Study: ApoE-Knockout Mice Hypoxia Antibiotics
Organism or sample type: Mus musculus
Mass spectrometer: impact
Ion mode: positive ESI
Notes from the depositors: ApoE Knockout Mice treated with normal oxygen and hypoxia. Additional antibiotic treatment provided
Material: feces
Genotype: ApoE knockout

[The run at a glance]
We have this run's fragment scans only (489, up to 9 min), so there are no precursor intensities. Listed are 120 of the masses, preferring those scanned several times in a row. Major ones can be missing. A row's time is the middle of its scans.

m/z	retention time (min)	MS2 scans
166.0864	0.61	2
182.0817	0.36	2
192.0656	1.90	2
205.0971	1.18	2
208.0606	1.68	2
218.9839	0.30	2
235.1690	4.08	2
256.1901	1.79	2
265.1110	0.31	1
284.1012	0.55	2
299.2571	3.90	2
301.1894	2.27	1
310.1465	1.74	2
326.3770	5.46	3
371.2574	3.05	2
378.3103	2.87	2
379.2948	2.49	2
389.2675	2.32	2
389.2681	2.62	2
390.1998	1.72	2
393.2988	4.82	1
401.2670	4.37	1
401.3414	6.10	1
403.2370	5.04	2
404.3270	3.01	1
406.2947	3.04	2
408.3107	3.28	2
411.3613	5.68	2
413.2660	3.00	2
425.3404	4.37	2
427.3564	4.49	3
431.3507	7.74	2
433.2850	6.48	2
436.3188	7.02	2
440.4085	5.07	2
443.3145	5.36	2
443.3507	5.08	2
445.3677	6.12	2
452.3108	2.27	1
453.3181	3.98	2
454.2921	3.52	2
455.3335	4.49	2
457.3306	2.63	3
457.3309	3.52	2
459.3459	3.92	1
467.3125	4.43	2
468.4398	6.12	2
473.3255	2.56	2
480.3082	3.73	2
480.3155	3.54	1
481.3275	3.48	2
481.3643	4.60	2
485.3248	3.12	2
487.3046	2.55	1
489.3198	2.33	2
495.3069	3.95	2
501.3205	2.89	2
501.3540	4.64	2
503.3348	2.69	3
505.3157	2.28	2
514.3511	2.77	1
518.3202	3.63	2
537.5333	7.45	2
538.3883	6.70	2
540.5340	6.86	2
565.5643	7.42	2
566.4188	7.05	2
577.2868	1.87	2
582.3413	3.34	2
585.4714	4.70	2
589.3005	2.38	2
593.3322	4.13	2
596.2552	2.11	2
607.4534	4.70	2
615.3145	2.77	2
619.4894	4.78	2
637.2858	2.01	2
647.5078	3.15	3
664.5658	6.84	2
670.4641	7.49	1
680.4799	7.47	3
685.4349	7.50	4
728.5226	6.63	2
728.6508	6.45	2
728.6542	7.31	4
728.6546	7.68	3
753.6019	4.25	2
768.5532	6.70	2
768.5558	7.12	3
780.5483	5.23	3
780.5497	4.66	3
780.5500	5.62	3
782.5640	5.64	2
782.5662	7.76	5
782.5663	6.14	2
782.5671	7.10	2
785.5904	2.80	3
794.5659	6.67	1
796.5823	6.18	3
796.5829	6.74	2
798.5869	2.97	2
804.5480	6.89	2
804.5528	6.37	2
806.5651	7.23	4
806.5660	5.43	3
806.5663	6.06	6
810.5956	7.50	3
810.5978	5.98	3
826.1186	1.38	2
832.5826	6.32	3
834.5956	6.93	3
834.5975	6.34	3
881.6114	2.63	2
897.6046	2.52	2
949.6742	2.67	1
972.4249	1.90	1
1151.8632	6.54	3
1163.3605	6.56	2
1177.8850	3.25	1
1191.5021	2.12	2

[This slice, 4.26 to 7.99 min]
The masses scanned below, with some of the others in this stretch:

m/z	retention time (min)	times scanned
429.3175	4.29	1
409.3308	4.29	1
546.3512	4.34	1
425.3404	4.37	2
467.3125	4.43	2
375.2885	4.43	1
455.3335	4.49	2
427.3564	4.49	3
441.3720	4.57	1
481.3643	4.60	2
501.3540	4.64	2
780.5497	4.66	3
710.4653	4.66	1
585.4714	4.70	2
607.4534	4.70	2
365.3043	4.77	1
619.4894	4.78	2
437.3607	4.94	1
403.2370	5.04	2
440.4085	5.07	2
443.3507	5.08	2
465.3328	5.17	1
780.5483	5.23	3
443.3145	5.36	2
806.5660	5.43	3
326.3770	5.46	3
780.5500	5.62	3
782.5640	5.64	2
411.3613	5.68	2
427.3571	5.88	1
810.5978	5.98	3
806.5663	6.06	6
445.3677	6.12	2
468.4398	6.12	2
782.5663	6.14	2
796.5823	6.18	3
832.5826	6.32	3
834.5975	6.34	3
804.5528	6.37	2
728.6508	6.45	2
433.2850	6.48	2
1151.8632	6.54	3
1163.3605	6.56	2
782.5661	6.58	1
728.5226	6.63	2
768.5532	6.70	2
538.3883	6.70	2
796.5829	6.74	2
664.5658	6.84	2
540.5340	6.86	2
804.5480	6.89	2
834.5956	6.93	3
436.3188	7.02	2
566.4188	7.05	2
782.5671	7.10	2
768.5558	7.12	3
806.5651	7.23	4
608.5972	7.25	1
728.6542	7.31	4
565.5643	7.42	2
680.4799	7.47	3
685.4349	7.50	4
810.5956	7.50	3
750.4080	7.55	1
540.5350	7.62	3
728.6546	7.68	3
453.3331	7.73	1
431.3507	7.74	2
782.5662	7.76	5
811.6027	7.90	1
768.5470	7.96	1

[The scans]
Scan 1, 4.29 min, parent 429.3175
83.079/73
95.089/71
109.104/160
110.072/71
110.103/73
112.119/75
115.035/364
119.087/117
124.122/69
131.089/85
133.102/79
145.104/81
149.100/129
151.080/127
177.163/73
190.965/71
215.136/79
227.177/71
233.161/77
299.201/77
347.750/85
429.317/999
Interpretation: Small ions: 133.102 C10H13+.

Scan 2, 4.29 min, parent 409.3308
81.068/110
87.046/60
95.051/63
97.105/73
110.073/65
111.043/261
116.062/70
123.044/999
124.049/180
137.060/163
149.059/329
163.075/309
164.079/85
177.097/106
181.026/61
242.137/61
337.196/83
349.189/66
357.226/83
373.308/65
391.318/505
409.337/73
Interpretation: Tentative composition C25H45O4+.
Peaks: 123.044 C7H7O2+; 137.060 C8H9O2+; 149.059 C9H9O2+; 163.075 C10H11O2+; 373.308 C25H41O2+; 391.318 C25H43O3+

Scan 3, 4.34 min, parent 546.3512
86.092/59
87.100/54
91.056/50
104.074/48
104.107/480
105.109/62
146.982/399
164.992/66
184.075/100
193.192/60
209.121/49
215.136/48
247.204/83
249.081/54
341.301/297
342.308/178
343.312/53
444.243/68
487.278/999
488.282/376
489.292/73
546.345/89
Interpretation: C26H54NO7P, [M+Na]+: LPC 18:0 or an isomer (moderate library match).
Peaks: 104.107 C5H14NO+; 146.982 C2H5NaO4P+; 487.278 C23H45NaO7P+

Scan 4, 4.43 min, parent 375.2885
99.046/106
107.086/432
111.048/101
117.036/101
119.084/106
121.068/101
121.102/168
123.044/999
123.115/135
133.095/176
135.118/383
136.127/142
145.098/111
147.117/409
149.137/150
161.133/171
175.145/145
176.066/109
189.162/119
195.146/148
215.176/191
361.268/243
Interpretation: Composition C24H39O3+; not identified further.

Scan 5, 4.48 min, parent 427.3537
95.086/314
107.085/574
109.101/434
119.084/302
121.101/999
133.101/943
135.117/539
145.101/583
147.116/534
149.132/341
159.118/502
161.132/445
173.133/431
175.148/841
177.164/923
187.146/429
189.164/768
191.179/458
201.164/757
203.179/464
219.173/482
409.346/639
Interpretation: Composition C29H47O2+; not identified further.
Peaks: 95.086 C7H11+; 107.085 C8H11+; 109.101 C8H13+; 121.101 C9H13+; 133.101 C10H13+; 135.117 C10H15+; 145.101 C11H13+; 147.116 C11H15+; 149.132 C11H17+; 161.132 C12H17+; 173.133 C13H17+; 175.148 C13H19+; 177.164 C13H21+; 189.164 C14H21+; 191.179 C14H23+; 201.164 C15H21+; 203.179 C15H23+; 219.173 C15H23O+; 409.346 C29H45O+

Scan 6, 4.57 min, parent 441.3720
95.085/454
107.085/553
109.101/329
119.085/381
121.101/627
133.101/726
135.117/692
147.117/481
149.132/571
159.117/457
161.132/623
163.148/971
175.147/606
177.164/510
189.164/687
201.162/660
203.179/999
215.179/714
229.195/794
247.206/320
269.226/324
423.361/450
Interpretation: Neutral formula C30H48O2 ([M+H]+); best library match Soyaspongenol C, SMILES CC1(C)C=CC2(C)CCC3(C)C(=CCC4C5(C)CCC(O)C(C)(CO)C5CCC43C)C2C1.
Peaks: 95.085 C7H11+; 107.085 C8H11+; 109.101 C8H13+; 119.085 C9H11+; 121.101 C9H13+; 133.101 C10H13+; 135.117 C10H15+; 147.117 C11H15+; 149.132 C11H17+; 159.117 C12H15+; 161.132 C12H17+; 163.148 C12H19+; 175.147 C13H19+; 177.164 C13H21+; 189.164 C14H21+; 201.162 C15H21+; 203.179 C15H23+; 215.179 C16H23+; 229.195 C17H25+; 247.206 C17H27O+; 269.226 C20H29+; 423.361 C30H47O+

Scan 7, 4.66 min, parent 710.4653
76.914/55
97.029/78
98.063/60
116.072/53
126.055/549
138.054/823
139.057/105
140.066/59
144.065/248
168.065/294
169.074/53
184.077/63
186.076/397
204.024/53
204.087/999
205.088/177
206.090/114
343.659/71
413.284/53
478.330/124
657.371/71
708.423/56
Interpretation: Small ions: 144.065 C6H10NO3+, 97.029 C5H5O2+.

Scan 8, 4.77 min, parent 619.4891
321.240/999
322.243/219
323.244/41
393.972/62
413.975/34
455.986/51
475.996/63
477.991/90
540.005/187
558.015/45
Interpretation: Composition C36H68NaO6+; not identified further.
Peaks: 321.240 C18H34NaO3+

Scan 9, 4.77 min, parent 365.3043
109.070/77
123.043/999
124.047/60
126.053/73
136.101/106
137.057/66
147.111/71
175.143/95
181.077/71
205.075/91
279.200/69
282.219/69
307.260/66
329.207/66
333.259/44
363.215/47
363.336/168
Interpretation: Likely formula C23H40O3 ([M+H]+, ion C23H41O3+). A better scan would help confirm this.
Peaks: 123.043 C7H7O2+

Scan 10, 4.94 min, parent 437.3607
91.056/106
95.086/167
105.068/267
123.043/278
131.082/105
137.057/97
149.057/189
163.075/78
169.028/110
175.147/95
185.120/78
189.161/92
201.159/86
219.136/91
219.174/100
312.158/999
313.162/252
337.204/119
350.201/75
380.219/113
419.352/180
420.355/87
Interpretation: Small ions: 95.086 C7H11+.

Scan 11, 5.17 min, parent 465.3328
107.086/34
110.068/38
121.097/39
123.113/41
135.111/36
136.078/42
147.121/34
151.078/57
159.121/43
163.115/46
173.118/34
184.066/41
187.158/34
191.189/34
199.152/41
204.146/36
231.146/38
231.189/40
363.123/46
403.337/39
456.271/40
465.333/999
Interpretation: Composition C29H46NaO3+; not identified further. This ion alone may not settle the call.

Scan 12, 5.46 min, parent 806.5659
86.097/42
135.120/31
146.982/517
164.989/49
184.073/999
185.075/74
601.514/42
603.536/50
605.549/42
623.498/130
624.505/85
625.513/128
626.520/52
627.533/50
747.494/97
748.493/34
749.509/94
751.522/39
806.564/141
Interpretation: Likely formula C46H80NO8P ([M+H]+, ion C46H81NO8P+).
Peaks: 86.097 C5H12N+; 184.073 C5H15NO4P+; 601.514 C39H69O4+; 603.536 C39H71O4+; 605.549 C39H73O4+; 627.533 C41H71O4+; 747.494 C43H72O8P+; 749.509 C43H74O8P+; 806.564 C46H81NO8P+ (precursor)

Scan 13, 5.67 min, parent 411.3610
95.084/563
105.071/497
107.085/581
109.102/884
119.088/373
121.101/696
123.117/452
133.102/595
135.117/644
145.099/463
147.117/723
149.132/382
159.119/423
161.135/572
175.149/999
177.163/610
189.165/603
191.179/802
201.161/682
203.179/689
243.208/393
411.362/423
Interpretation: Likely formula C29H46O ([M+H]+, ion C29H47O+).
Candidates for C29H46O [M+H]+, with the chance of each: CC1(C)CCC2CCC3(C)C(=CCC4C5(C)CCC(=O)C(C)(C)C5CCC43C)C2C1 0.29; CC1CCC2(C)CCC3(C)C(=CCC4C5(C)CCC(=O)C(C)C5CCC43C)C2C1C 0.03; none of these 0.68
Peaks: 107.085 C8H11+; 121.101 C9H13+; 123.117 C9H15+; 135.117 C10H15+; 147.117 C11H15+; 149.132 C11H17+; 175.149 C13H19+; 177.163 C13H21+; 191.179 C14H23+; 203.179 C15H23+; 411.362 C29H47O+ (precursor)

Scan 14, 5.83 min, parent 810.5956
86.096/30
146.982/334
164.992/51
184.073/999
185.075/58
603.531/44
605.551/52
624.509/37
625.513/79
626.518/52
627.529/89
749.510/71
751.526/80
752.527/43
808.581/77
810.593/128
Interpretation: Composition C44H86NNaO8P+; not identified further. Likely class: Glycerophospholipids.
Peaks: 146.982 C2H5NaO4P+; 164.992 C2H7NaO5P+; 605.551 C39H73O4+; 751.526 C41H77NaO8P+; 810.593 C44H86NNaO8P+ (precursor)

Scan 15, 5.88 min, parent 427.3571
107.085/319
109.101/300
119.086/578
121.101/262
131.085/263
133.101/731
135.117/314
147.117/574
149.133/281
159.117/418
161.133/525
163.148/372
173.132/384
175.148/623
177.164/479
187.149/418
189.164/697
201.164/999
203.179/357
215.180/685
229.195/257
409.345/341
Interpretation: Composition C29H47O2+; not identified further.
Peaks: 107.085 C8H11+; 109.101 C8H13+; 119.086 C9H11+; 121.101 C9H13+; 131.085 C10H11+; 133.101 C10H13+; 135.117 C10H15+; 147.117 C11H15+; 149.133 C11H17+; 159.117 C12H15+; 161.133 C12H17+; 163.148 C12H19+; 173.132 C13H17+; 175.148 C13H19+; 177.164 C13H21+; 187.149 C14H19+; 189.164 C14H21+; 201.164 C15H21+; 203.179 C15H23+; 215.180 C16H23+; 229.195 C17H25+; 409.345 C29H45O+

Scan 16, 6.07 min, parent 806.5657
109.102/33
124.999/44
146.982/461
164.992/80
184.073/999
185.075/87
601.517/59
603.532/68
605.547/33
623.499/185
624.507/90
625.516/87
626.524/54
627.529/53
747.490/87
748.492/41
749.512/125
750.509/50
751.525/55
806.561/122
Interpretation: Likely formula C46H80NO8P ([M+H]+, ion C46H81NO8P+). Likely class: Glycerophospholipids.
Peaks: 124.999 C2H6O4P+; 184.073 C5H15NO4P+; 601.517 C39H69O4+; 603.532 C39H71O4+; 626.524 C37H73NO4P+; 747.490 C43H72O8P+; 749.512 C43H74O8P+; 750.509 C42H73NO8P+; 751.525 C43H76O8P+; 806.561 C46H81NO8P+ (precursor)

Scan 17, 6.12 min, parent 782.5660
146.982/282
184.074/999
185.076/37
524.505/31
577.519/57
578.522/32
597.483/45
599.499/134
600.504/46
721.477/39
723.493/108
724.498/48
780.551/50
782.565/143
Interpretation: Composition C42H82NNaO8P+; not identified further.
Peaks: 146.982 C2H5NaO4P+; 723.493 C39H73NaO8P+; 782.565 C42H82NNaO8P+ (precursor)

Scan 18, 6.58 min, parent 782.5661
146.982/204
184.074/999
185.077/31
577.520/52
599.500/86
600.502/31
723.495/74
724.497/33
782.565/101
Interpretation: Composition C42H82NNaO8P+; not identified further. Likely class: Glycerophospholipids.
Peaks: 146.982 C2H5NaO4P+; 577.520 C37H69O4+; 723.495 C39H73NaO8P+; 782.565 C42H82NNaO8P+ (precursor)

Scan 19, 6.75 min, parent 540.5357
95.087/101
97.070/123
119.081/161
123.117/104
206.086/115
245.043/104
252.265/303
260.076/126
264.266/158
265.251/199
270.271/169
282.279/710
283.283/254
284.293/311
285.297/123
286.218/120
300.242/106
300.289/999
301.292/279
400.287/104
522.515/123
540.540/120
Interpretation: Tentative composition C34H70NO3+.

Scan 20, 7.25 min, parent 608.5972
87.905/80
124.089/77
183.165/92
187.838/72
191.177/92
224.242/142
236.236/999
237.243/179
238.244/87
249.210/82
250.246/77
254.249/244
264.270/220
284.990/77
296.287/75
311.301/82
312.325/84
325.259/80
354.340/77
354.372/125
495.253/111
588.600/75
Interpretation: Probably Cer 39:1;O2, C39H77NO3, as [M+H]+.
Peaks: 236.236 C16H30N+; 312.325 C20H42NO+; 354.372 C23H48NO+

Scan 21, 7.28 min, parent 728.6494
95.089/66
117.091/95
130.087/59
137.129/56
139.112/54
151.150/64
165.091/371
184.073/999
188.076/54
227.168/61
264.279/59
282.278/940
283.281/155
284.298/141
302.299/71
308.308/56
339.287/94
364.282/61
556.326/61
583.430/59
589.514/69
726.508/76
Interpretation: Small ions: 139.112 C9H15O+, 117.091 C6H13O2+.

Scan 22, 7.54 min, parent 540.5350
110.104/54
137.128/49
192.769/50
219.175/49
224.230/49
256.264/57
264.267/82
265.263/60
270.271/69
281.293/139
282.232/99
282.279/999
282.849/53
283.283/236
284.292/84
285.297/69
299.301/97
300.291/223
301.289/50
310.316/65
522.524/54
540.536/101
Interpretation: Tentative composition C34H70NO3+.
Peaks: 219.175 C15H23O+; 256.264 C16H34NO+; 264.267 C18H34N+; 282.279 C18H36NO+; 522.524 C34H68NO2+; 540.536 C34H70NO3+ (precursor)

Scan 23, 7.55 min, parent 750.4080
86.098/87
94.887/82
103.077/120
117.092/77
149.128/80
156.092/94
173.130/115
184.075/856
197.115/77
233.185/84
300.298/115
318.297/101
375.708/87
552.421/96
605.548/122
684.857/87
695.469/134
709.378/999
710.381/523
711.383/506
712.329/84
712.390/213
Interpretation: Small ions: 149.128 C6H17N2O2+, 117.092 C6H13O2+.

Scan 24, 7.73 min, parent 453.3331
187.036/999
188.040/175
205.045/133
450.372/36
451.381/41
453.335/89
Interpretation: Tentative composition C28H46NaO3+. This ion alone may not settle the call.
Peaks: 187.036 C9H8NaO3+; 453.335 C28H46NaO3+ (precursor)

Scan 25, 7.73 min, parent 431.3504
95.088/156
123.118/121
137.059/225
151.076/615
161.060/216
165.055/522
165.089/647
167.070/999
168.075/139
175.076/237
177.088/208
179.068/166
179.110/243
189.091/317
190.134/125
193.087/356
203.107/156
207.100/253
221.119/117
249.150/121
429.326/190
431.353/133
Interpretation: Tentative composition C28H47O3+. A better scan would help confirm this.

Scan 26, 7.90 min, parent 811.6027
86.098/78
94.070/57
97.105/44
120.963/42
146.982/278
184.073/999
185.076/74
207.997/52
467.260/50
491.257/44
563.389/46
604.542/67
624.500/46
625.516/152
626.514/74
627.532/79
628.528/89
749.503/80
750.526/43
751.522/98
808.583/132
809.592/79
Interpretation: Probably PC 38:4, C46H84NO8P, as [M+H]+. The selected precursor is its M+1 isotope peak.

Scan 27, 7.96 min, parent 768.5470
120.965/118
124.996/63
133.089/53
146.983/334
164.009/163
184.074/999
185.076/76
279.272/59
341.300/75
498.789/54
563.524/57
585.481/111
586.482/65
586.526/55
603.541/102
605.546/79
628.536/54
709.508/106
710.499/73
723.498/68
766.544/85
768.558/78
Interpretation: Tentative composition C43H79NO8P+.
Peaks: 146.983 C4H4O4P+; 184.074 C5H15NO4P+; 586.482 C37H64NO4+; 605.546 C39H73O4+; 723.498 C41H72O8P+; 768.558 C43H79NO8P+ (precursor)

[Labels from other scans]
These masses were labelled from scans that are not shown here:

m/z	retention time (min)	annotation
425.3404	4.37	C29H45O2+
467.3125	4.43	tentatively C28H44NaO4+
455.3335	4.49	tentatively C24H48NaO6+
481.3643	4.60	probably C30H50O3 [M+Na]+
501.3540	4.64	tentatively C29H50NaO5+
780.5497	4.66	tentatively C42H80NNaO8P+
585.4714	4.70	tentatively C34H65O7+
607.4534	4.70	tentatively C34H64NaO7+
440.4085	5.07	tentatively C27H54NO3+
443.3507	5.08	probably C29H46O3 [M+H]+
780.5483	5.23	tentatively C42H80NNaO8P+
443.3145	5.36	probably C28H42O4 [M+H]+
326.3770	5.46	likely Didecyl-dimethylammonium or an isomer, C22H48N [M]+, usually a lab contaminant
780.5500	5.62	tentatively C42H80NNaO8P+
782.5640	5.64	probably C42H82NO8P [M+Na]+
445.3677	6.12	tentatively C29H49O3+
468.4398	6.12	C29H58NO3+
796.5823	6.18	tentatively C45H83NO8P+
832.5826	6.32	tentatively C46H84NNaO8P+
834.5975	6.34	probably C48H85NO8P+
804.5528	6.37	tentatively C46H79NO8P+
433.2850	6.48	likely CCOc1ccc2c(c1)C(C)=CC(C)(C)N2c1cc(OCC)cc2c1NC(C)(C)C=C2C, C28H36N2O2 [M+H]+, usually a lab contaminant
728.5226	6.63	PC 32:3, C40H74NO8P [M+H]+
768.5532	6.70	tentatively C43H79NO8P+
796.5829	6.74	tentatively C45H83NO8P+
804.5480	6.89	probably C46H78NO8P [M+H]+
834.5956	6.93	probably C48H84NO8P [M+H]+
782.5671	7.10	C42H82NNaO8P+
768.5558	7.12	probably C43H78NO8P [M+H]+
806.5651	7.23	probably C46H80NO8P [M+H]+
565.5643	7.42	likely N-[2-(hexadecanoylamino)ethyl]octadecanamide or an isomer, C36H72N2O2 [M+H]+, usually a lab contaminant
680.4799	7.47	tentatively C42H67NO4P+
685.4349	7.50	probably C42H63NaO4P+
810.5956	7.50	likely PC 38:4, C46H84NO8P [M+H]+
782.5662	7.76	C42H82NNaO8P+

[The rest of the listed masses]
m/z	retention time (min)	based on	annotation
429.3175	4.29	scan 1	unknown
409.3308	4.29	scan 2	tentatively C25H45O4+
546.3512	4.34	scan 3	tentatively LPC 18:0 or an isomer, C26H54NO7P [M+Na]+
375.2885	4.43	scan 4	probably C24H39O3+
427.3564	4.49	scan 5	C29H47O2+
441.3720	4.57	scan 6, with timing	putatively Soyaspongenol C, C30H48O2 [M+H]+, though it may just be [M+H-H2O]+ of the molecule that gives 481.3643 (C30H50O3)
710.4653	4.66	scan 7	unknown
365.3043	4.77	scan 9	probably C23H40O3 [M+H]+
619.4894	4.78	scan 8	C36H68NaO6+
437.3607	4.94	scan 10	unknown
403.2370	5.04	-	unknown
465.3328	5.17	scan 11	probably C29H46NaO3+
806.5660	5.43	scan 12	probably C46H80NO8P [M+H]+
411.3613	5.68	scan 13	probably C29H46O [M+H]+
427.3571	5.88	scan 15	C29H47O2+
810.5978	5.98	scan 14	C44H86NNaO8P+
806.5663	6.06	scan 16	probably C46H80NO8P [M+H]+
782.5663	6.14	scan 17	C42H82NNaO8P+
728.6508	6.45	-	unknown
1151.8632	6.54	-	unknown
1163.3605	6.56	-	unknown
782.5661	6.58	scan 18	C42H82NNaO8P+
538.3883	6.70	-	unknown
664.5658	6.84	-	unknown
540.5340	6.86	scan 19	tentatively C34H70NO3+
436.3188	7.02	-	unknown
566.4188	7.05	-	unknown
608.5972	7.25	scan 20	likely Cer 39:1;O2, C39H77NO3 [M+H]+
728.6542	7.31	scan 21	unknown
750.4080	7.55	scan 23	unknown
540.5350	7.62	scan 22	tentatively C34H70NO3+
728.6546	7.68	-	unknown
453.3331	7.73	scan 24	tentatively C28H46NaO3+
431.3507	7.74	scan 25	tentatively C28H47O3+
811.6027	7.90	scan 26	perhaps an isotope peak of C46H85NO8P+
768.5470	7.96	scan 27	tentatively C43H79NO8P+